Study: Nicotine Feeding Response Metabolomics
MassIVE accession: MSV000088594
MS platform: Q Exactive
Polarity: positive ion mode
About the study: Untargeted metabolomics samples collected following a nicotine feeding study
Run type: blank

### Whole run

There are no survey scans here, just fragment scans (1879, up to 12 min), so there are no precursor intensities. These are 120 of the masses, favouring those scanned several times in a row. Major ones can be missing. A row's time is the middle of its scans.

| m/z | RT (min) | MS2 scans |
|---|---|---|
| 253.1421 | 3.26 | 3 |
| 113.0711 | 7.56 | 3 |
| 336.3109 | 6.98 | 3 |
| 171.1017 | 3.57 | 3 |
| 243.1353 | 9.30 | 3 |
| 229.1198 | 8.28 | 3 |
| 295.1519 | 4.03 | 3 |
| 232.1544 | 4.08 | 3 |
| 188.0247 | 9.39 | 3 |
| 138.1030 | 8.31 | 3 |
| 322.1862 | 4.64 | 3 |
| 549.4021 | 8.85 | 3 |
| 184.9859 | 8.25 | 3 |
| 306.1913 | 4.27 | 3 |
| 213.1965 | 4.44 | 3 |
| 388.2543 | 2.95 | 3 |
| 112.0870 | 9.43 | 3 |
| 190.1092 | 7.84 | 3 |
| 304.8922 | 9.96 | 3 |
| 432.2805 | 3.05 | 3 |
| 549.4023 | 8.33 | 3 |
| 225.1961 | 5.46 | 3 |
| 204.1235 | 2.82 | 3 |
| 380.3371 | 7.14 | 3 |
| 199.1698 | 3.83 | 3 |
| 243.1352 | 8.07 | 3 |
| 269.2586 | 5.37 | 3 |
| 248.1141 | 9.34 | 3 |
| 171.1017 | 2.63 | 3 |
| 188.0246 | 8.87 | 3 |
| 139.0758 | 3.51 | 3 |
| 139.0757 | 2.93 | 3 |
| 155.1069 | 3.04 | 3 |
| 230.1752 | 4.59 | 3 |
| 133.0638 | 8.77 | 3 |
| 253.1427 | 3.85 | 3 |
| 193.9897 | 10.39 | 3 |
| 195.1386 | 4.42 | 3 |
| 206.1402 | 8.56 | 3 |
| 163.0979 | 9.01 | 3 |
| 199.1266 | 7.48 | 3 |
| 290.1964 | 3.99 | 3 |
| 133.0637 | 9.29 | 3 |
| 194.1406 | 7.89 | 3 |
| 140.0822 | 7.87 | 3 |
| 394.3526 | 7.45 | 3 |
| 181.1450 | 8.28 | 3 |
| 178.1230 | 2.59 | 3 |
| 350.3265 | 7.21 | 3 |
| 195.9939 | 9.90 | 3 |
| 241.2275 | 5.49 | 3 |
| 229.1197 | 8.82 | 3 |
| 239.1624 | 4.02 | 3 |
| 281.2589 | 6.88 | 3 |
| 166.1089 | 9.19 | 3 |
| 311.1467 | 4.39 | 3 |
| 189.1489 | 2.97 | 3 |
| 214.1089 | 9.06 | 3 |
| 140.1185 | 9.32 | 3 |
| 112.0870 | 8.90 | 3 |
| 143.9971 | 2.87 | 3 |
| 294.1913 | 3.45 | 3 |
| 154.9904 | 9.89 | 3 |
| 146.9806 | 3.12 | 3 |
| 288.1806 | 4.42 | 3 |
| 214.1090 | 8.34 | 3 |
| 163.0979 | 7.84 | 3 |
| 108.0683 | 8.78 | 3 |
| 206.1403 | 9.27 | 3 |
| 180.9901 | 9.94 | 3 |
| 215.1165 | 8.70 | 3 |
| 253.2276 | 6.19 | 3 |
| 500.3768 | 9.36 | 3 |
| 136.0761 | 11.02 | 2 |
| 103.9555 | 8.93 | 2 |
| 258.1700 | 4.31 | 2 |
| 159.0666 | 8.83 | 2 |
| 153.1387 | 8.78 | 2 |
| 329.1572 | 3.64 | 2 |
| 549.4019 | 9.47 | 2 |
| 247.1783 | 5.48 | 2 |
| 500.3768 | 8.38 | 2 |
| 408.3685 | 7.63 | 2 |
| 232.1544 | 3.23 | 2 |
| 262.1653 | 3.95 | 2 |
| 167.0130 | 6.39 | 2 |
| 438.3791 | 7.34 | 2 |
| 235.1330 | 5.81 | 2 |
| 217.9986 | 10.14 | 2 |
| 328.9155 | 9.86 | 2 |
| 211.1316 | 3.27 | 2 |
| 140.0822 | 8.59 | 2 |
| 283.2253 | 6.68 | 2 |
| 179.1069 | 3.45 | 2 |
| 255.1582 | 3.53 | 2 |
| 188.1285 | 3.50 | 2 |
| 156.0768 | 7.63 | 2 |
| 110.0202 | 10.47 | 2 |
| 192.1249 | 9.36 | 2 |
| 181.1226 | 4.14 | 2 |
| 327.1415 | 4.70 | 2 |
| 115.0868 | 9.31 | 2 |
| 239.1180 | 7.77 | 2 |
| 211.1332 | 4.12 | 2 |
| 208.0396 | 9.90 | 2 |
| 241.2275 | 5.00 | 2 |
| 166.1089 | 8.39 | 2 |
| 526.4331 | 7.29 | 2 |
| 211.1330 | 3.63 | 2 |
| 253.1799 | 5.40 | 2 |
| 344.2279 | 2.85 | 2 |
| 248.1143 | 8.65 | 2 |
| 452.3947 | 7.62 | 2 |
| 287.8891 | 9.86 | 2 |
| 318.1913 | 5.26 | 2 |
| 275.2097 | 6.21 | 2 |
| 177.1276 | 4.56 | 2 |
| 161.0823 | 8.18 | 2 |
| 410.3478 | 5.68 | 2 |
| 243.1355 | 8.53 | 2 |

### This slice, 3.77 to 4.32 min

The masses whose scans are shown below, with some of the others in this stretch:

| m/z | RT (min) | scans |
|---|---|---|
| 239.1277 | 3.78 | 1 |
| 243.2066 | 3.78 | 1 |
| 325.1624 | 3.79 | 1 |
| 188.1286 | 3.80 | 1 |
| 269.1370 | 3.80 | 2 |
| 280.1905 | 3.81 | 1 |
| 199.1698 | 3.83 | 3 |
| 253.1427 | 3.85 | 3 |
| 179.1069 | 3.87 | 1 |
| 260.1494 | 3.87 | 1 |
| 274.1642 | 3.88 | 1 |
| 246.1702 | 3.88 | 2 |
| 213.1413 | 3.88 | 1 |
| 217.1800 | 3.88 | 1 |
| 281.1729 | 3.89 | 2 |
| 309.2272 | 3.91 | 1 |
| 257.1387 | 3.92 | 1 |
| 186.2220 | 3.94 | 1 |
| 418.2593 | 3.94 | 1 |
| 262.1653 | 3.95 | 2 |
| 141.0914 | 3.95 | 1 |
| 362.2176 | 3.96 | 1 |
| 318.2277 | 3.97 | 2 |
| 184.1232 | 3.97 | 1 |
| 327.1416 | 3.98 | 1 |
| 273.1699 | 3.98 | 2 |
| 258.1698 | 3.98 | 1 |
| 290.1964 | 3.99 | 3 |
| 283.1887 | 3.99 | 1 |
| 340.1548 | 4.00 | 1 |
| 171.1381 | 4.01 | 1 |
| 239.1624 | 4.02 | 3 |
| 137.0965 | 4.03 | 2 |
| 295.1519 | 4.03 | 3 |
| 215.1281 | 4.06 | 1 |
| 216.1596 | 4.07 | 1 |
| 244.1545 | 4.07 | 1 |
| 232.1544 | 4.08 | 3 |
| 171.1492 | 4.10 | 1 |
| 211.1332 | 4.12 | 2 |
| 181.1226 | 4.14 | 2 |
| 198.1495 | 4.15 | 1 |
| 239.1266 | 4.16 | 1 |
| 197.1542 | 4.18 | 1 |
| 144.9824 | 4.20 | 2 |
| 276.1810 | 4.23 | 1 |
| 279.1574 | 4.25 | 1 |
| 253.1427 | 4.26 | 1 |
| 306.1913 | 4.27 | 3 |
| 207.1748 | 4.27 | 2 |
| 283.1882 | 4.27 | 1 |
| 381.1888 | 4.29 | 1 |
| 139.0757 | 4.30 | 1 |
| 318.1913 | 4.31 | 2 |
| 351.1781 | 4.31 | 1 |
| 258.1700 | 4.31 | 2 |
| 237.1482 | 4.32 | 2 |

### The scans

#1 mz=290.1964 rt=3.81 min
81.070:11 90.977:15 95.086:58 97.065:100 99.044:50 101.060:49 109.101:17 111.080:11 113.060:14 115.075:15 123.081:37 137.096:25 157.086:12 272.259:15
C14H28NO5+; most likely C14H24O5 as [M+NH4]+. No structure assigned. A better scan would help confirm this. Confidence 0.84.
Peak formulas, by exact mass:
- 157.086 C8H13O3+
- 137.096 C9H13O+
- 115.075 C6H11O2+
- 113.060 C6H9O2+
- 111.080 C7H11O+
- 109.101 C8H13+
- 101.060 C5H9O2+
- 99.044 C5H7O2+
- 97.065 C6H9O+
- 95.086 C7H11+
- 81.070 C6H9+

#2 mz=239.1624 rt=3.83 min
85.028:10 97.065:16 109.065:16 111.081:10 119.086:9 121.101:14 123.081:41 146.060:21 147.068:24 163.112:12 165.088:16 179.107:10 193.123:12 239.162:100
C12H24NaO3+; most likely C12H24O3 as [M+Na]+. No structure assigned. Another ion of the same compound would help confirm this. Confidence 0.82.
Peak formulas, by exact mass:
- 239.162 C12H24NaO3+ precursor
- 165.088 C8H14NaO2+ (loss of C4H10O)
- 121.101 C9H13+
- 119.086 C9H11+
- 111.081 C7H11O+
- 109.065 C7H9O+
- 97.065 C6H9O+
- 85.028 C4H5O2+

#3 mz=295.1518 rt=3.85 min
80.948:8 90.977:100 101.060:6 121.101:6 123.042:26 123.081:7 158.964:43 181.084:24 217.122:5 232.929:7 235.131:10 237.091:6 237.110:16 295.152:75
Comes out with scan 1, and the two masses fit one molecule, C14H24O5, as [M+NH4]+ there and [M+Na]+ here. That would make the ion C14H24NaO5+.

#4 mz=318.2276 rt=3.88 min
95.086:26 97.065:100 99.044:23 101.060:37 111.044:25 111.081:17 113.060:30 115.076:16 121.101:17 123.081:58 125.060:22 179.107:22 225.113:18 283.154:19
C16H32NO5+; most likely C16H28O5 as [M+NH4]+. No structure assigned. A better scan would help confirm this. Confidence 0.76.
Peak formulas, by exact mass:
- 125.060 C7H9O2+
- 121.101 C9H13+
- 115.076 C6H11O2+
- 113.060 C6H9O2+
- 111.081 C7H11O+
- 111.044 C6H7O2+
- 101.060 C5H9O2+
- 99.044 C5H7O2+
- 97.065 C6H9O+
- 95.086 C7H11+

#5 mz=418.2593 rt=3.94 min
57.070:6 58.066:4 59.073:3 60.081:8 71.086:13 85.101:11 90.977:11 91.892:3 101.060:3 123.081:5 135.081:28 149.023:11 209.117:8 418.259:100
By mass alone: 135.081 C9H11O+, 101.060 C5H9O2+, 85.101 C6H13+, 71.086 C5H11+, 60.081 C3H10N+, 58.066 C3H8N+, 57.070 C4H9+.

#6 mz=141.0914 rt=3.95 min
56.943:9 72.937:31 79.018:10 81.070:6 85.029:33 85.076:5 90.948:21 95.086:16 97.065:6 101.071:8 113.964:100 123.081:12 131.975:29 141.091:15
Ion formula probably C8H13O2+. The call may need more than this one scan. Some main peaks are unassigned, so the spectrum may be mixed.

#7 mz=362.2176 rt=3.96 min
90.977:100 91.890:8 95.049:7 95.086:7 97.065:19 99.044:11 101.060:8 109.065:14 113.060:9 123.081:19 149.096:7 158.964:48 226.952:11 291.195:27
Ion formula probably C17H32NO7+. The call may need more than this one scan. Some main peaks are unassigned, so the spectrum may be mixed.

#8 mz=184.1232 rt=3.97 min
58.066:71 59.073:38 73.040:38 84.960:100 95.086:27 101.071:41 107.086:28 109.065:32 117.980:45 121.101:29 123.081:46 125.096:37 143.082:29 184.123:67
By mass alone: 121.101 C9H13+, 107.086 C8H11+.

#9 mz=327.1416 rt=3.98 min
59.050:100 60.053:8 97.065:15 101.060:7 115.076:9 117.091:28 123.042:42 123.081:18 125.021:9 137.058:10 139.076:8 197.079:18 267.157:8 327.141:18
Ion formula probably C14H24NaO7+. Another ion of the same compound would help confirm this. Confidence 0.59.
Peak formulas, by exact mass:
- 327.141 C14H24NaO7+ precursor
- 197.079 C8H14NaO4+
- 139.076 C8H11O2+
- 137.058 C6H10NaO2+
- 125.021 C4H6NaO3+
- 123.042 C5H8NaO2+
- 117.091 C6H13O2+
- 115.076 C6H11O2+
- 101.060 C5H9O2+
- 97.065 C6H9O+
- 59.050 C3H7O+

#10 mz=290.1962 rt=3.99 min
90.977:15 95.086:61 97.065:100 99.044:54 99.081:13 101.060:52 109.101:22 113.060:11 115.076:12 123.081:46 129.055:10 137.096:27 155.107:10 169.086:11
C14H28NO5+; most likely C14H24O5 as [M+NH4]+. No structure assigned. A better scan would help confirm this. Confidence 0.87.
Peak formulas, by exact mass:
- 155.107 C9H15O2+
- 137.096 C9H13O+
- 129.055 C6H9O3+
- 115.076 C6H11O2+
- 113.060 C6H9O2+
- 109.101 C8H13+
- 101.060 C5H9O2+
- 99.081 C6H11O+
- 99.044 C5H7O2+
- 97.065 C6H9O+
- 95.086 C7H11+

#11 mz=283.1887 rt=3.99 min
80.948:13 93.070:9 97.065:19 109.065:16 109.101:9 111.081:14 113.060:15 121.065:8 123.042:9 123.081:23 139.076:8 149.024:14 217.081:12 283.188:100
By mass alone: 113.060 C6H9O2+, 111.081 C7H11O+, 109.065 C7H9O+, 97.065 C6H9O+, 93.070 C7H9+.

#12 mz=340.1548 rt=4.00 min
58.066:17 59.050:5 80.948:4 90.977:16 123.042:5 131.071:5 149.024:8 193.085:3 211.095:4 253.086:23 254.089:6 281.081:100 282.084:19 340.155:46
Mass differences fit C3H9N to 281.081. Tentative formulas, best first: C20H22NO4+ 0.68. If C20H22NO4+: fragment formulas: 281.081 C17H13O4+, 253.086 C16H13O3+, 149.024 C8H5O3+, 131.071 C6H11O3+, 59.050 C3H7O+, 58.066 C3H8N+.

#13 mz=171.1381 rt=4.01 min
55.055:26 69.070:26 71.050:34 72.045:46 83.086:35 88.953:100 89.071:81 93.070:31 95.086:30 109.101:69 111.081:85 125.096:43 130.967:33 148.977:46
C10H19O2+; most likely C10H18O2 as [M+H]+. No structure assigned. Confidence 0.97.
Peak formulas, by exact mass:
- 125.096 C8H13O+ (loss of C2H6O)
- 111.081 C7H11O+ (loss of C3H8O)
- 109.101 C8H13+ (loss of C2H6O2)
- 95.086 C7H11+ (loss of C3H8O2)
- 93.070 C7H9+
- 83.086 C6H11+ (loss of C4H8O2)
- 71.050 C4H7O+
- 69.070 C5H9+
- 55.055 C4H7+

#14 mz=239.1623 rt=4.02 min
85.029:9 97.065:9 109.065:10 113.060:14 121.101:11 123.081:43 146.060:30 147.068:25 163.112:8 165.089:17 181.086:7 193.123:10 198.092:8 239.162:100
Ion formula probably C12H24NaO3+. Another ion of the same compound would help confirm this. Confidence 0.70.
Peak formulas, by exact mass:
- 239.162 C12H24NaO3+ precursor
- 165.089 C8H14NaO2+ (loss of C4H10O)
- 121.101 C9H13+
- 113.060 C6H9O2+
- 109.065 C7H9O+
- 97.065 C6H9O+
- 85.029 C4H5O2+

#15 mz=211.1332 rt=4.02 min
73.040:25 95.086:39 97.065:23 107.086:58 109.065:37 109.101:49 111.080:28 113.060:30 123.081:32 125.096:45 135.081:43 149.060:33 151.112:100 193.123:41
The ion is C12H19O3+. Confidence 1.00.
Peak formulas, by exact mass:
- 193.123 C12H17O2+ (loss of H2O)
- 151.112 C10H15O+ (loss of C2H4O2)
- 149.060 C9H9O2+
- 135.081 C9H11O+ (loss of C3H8O2)
- 125.096 C8H13O+ (loss of C4H6O2)
- 113.060 C6H9O2+ (loss of C6H10O)
- 111.080 C7H11O+
- 109.101 C8H13+
- 109.065 C7H9O+
- 107.086 C8H11+
- 97.065 C6H9O+
- 95.086 C7H11+

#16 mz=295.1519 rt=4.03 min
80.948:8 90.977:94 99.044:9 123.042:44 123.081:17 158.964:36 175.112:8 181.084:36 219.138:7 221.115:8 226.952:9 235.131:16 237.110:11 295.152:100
This mass peaks at the same time as that of scan 1, and the two masses fit one molecule, C14H24O5, as [M+NH4]+ there and [M+Na]+ here. So this ion is probably C14H24NaO5+.

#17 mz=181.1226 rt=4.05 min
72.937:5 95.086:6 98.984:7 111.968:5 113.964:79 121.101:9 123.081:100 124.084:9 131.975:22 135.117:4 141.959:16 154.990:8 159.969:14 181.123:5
Ion formula probably C11H17O2+. The call may need more than this one scan. Some main peaks are unassigned, so the spectrum may be mixed.

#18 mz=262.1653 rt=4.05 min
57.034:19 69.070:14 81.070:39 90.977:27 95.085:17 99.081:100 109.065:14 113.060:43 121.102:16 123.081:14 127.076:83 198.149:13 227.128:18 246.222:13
The ion is C12H24NO5+. Confidence 0.96.
Peak formulas, by exact mass:
- 227.128 C12H19O4+ (loss of H2O + NH3)
- 198.149 C11H20NO2+ (loss of CH2O2 + H2O)
- 127.076 C7H11O2+
- 121.102 C9H13+
- 113.060 C6H9O2+
- 109.065 C7H9O+
- 99.081 C6H11O+
- 95.085 C7H11+
- 81.070 C6H9+
- 69.070 C5H9+
- 57.034 C3H5O+

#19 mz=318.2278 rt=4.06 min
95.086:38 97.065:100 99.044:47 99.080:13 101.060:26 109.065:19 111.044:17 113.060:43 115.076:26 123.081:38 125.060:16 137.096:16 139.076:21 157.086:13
Ion formula probably C16H32NO5+. The call may need more than this one scan. Confidence 0.66.
Peak formulas, by exact mass:
- 157.086 C8H13O3+
- 139.076 C8H11O2+
- 137.096 C9H13O+
- 125.060 C7H9O2+
- 115.076 C6H11O2+
- 113.060 C6H9O2+
- 111.044 C6H7O2+
- 109.065 C7H9O+
- 101.060 C5H9O2+
- 99.080 C6H11O+
- 99.044 C5H7O2+
- 97.065 C6H9O+
- 95.086 C7H11+

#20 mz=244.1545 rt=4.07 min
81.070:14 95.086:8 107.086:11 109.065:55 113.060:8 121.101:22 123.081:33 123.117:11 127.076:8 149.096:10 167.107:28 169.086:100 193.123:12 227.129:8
The ion is C12H22NO4+. Confidence 1.00.
Peak formulas, by exact mass:
- 227.129 C12H19O4+ (loss of NH3)
- 169.086 C9H13O3+ (loss of C3H9NO)
- 167.107 C10H15O2+ (loss of C2H7NO2)
- 149.096 C10H13O+
- 127.076 C7H11O2+
- 123.117 C9H15+
- 121.101 C9H13+
- 113.060 C6H9O2+
- 109.065 C7H9O+
- 107.086 C8H11+
- 95.086 C7H11+
- 81.070 C6H9+

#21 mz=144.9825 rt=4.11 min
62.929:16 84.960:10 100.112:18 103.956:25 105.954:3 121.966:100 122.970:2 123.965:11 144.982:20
Likely inorganic or metal-containing ion. Confidence 0.80.

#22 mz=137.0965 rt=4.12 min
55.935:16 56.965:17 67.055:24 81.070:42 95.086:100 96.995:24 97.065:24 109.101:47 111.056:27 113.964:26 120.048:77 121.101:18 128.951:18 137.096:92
C9H13O+; most likely C9H12O as [M+H]+. No structure assigned. Confidence 0.76.
Chance of each structure for C9H12O [M+H]+:
- 1-Phenyl-1-propanol, CCC(O)c1ccccc1, p=0.17
- 2-Phenyl-2-propanol, CC(C)(O)c1ccccc1, p=0.04
- CC(CO)c1ccccc1, p=0.03
- 1-phenylpropan-2-ol, CC(O)Cc1ccccc1, p=0.03
- none of these, p=0.73
Peak formulas, by exact mass:
- 137.096 C9H13O+ precursor
- 109.101 C8H13+ (loss of CO)
- 97.065 C6H9O+ (loss of C3H4)
- 95.086 C7H11+ (loss of C2H2O)
- 81.070 C6H9+ (loss of C3H4O)
- 67.055 C5H7+ (loss of C4H6O)

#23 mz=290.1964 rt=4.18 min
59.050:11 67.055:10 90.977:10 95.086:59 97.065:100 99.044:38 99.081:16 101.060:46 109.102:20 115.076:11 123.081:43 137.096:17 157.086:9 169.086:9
C14H28NO5+; most likely C14H24O5 as [M+NH4]+. No structure assigned. Confidence 0.96.
Peak formulas, by exact mass:
- 157.086 C8H13O3+
- 137.096 C9H13O+
- 115.076 C6H11O2+
- 109.102 C8H13+
- 101.060 C5H9O2+
- 99.081 C6H11O+
- 99.044 C5H7O2+
- 97.065 C6H9O+
- 95.086 C7H11+
- 67.055 C5H7+
- 59.050 C3H7O+

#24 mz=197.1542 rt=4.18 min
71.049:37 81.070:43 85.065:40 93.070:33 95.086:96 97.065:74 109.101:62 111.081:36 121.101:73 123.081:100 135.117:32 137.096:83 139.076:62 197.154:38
The ion is C12H21O2+. Confidence 1.00.
Peak formulas, by exact mass:
- 197.154 C12H21O2+ precursor
- 139.076 C8H11O2+ (loss of C4H10)
- 137.096 C9H13O+ (loss of C3H8O)
- 135.117 C10H15+ (loss of C2H6O2)
- 121.101 C9H13+ (loss of C3H8O2)
- 111.081 C7H11O+ (loss of C5H10O)
- 109.101 C8H13+ (loss of C4H8O2)
- 97.065 C6H9O+
- 95.086 C7H11+
- 93.070 C7H9+
- 85.065 C5H9O+
- 81.070 C6H9+
- 71.049 C4H7O+

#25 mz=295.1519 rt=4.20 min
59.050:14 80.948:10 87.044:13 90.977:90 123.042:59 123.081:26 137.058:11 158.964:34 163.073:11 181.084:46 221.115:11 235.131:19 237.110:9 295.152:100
This mass peaks at the same time as that of scan 1, and the two masses fit one molecule, C14H24O5, as [M+NH4]+ there and [M+Na]+ here. That would make the ion C14H24NaO5+.
Peak formulas, by exact mass:
- 295.152 C14H24NaO5+ precursor
- 237.110 C11H18NaO4+ (loss of C3H6O)
- 235.131 C12H20NaO3+ (loss of C2H4O2)
- 221.115 C11H18NaO3+ (loss of C3H6O2)
- 181.084 C8H14NaO3+
- 163.073 C8H12NaO2+
- 137.058 C6H10NaO2+
- 123.042 C5H8NaO2+
- 87.044 C4H7O2+
- 59.050 C3H7O+

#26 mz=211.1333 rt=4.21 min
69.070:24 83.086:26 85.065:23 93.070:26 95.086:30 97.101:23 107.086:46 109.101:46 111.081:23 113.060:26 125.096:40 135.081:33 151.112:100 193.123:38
C12H19O3+; most likely C12H18O3 as [M+H]+. No structure assigned. Confidence 0.72.
Peak formulas, by exact mass:
- 193.123 C12H17O2+ (loss of H2O)
- 151.112 C10H15O+ (loss of C2H4O2)
- 135.081 C9H11O+ (loss of C3H8O2)
- 125.096 C8H13O+ (loss of C4H6O2)
- 113.060 C6H9O2+ (loss of C6H10O)
- 111.081 C7H11O+
- 109.101 C8H13+
- 107.086 C8H11+
- 97.101 C7H13+
- 95.086 C7H11+
- 93.070 C7H9+
- 85.065 C5H9O+
- 83.086 C6H11+
- 69.070 C5H9+

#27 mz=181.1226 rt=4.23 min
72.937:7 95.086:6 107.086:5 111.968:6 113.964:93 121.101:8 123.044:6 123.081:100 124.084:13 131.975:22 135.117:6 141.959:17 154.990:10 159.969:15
Ion formula probably C11H17O2+. Another ion of the same compound would help confirm this. Some main peaks are unassigned, so the spectrum may be mixed.

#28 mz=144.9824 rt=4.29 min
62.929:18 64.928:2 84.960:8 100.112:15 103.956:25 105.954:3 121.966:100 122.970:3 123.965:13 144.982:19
Likely inorganic or metal-containing ion. Confidence 0.80.

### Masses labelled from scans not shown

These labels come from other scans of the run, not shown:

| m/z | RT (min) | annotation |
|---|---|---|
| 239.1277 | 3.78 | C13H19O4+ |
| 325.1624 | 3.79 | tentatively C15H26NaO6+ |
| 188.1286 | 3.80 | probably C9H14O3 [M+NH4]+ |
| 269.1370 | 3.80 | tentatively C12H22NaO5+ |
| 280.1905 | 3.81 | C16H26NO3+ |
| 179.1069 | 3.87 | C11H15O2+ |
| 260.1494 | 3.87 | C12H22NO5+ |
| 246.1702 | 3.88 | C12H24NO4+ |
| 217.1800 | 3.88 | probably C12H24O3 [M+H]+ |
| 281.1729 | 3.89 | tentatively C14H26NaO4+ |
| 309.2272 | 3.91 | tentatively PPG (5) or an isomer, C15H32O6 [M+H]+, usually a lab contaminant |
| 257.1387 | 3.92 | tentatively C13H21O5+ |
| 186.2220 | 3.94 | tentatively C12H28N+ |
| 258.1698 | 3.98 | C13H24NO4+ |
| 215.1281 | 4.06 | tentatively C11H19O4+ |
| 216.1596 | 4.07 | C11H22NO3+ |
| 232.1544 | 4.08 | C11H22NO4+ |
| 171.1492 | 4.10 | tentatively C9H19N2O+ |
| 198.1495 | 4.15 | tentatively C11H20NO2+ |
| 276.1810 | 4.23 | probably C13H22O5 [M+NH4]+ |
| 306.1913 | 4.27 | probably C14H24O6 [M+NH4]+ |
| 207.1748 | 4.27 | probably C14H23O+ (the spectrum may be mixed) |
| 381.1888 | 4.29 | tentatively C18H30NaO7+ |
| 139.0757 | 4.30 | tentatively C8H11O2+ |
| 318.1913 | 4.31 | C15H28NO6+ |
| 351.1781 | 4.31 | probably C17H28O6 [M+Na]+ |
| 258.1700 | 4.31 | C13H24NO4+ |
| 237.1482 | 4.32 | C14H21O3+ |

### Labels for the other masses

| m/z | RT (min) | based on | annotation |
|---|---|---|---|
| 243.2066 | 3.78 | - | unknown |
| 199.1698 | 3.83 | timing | probably [M+H-H2O]+ of the molecule that gives 217.1800 (C12H24O3) |
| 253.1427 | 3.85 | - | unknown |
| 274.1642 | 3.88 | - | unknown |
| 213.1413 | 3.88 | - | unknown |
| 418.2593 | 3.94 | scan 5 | unknown |
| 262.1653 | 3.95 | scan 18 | C12H24NO5+ |
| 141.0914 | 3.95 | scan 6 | tentatively C8H13O2+ (the spectrum may be mixed) |
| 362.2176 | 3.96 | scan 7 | tentatively C17H32NO7+ (the spectrum may be mixed) |
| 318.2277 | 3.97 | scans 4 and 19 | probably C16H28O5 [M+NH4]+ |
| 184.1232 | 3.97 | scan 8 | unknown |
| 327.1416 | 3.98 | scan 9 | tentatively C14H24NaO7+ |
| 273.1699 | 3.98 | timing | probably [M+H]+ of the molecule that gives 290.1964 (C14H24O5) |
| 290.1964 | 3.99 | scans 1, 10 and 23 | probably C14H24O5 [M+NH4]+ |
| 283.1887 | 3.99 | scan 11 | unknown |
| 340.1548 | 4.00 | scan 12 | unknown |
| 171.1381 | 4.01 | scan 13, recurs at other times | probably C10H18O2 [M+H]+ (perhaps background, or a peak's tail) |
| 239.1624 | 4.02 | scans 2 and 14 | probably C12H24O3 [M+Na]+ |
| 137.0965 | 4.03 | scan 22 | probably C9H12O [M+H]+ |
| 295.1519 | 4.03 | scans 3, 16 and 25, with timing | probably [M+Na]+ of the molecule that gives 290.1964 (C14H24O5) |
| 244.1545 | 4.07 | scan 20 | C12H22NO4+ |
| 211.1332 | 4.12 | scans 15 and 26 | probably C12H18O3 [M+H]+ |
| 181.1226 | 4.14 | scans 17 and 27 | tentatively C11H17O2+ (the spectrum may be mixed) |
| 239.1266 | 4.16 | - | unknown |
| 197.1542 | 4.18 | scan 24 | C12H21O2+ |
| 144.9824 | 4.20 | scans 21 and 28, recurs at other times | probably an inorganic or metal-containing ion (perhaps background, or a peak's tail) |
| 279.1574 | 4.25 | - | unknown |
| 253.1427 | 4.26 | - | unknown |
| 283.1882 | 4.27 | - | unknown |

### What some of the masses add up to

- At 3.88 min, 2 masses probably come from one molecule, C12H24O3: 217.1800 [M+H]+ and 199.1698 [M+H-H2O]+.
- At 3.99 min, 3 masses probably come from one molecule, C14H24O5: 290.1964 [M+NH4]+, 273.1699 [M+H]+ and 295.1519 [M+Na]+.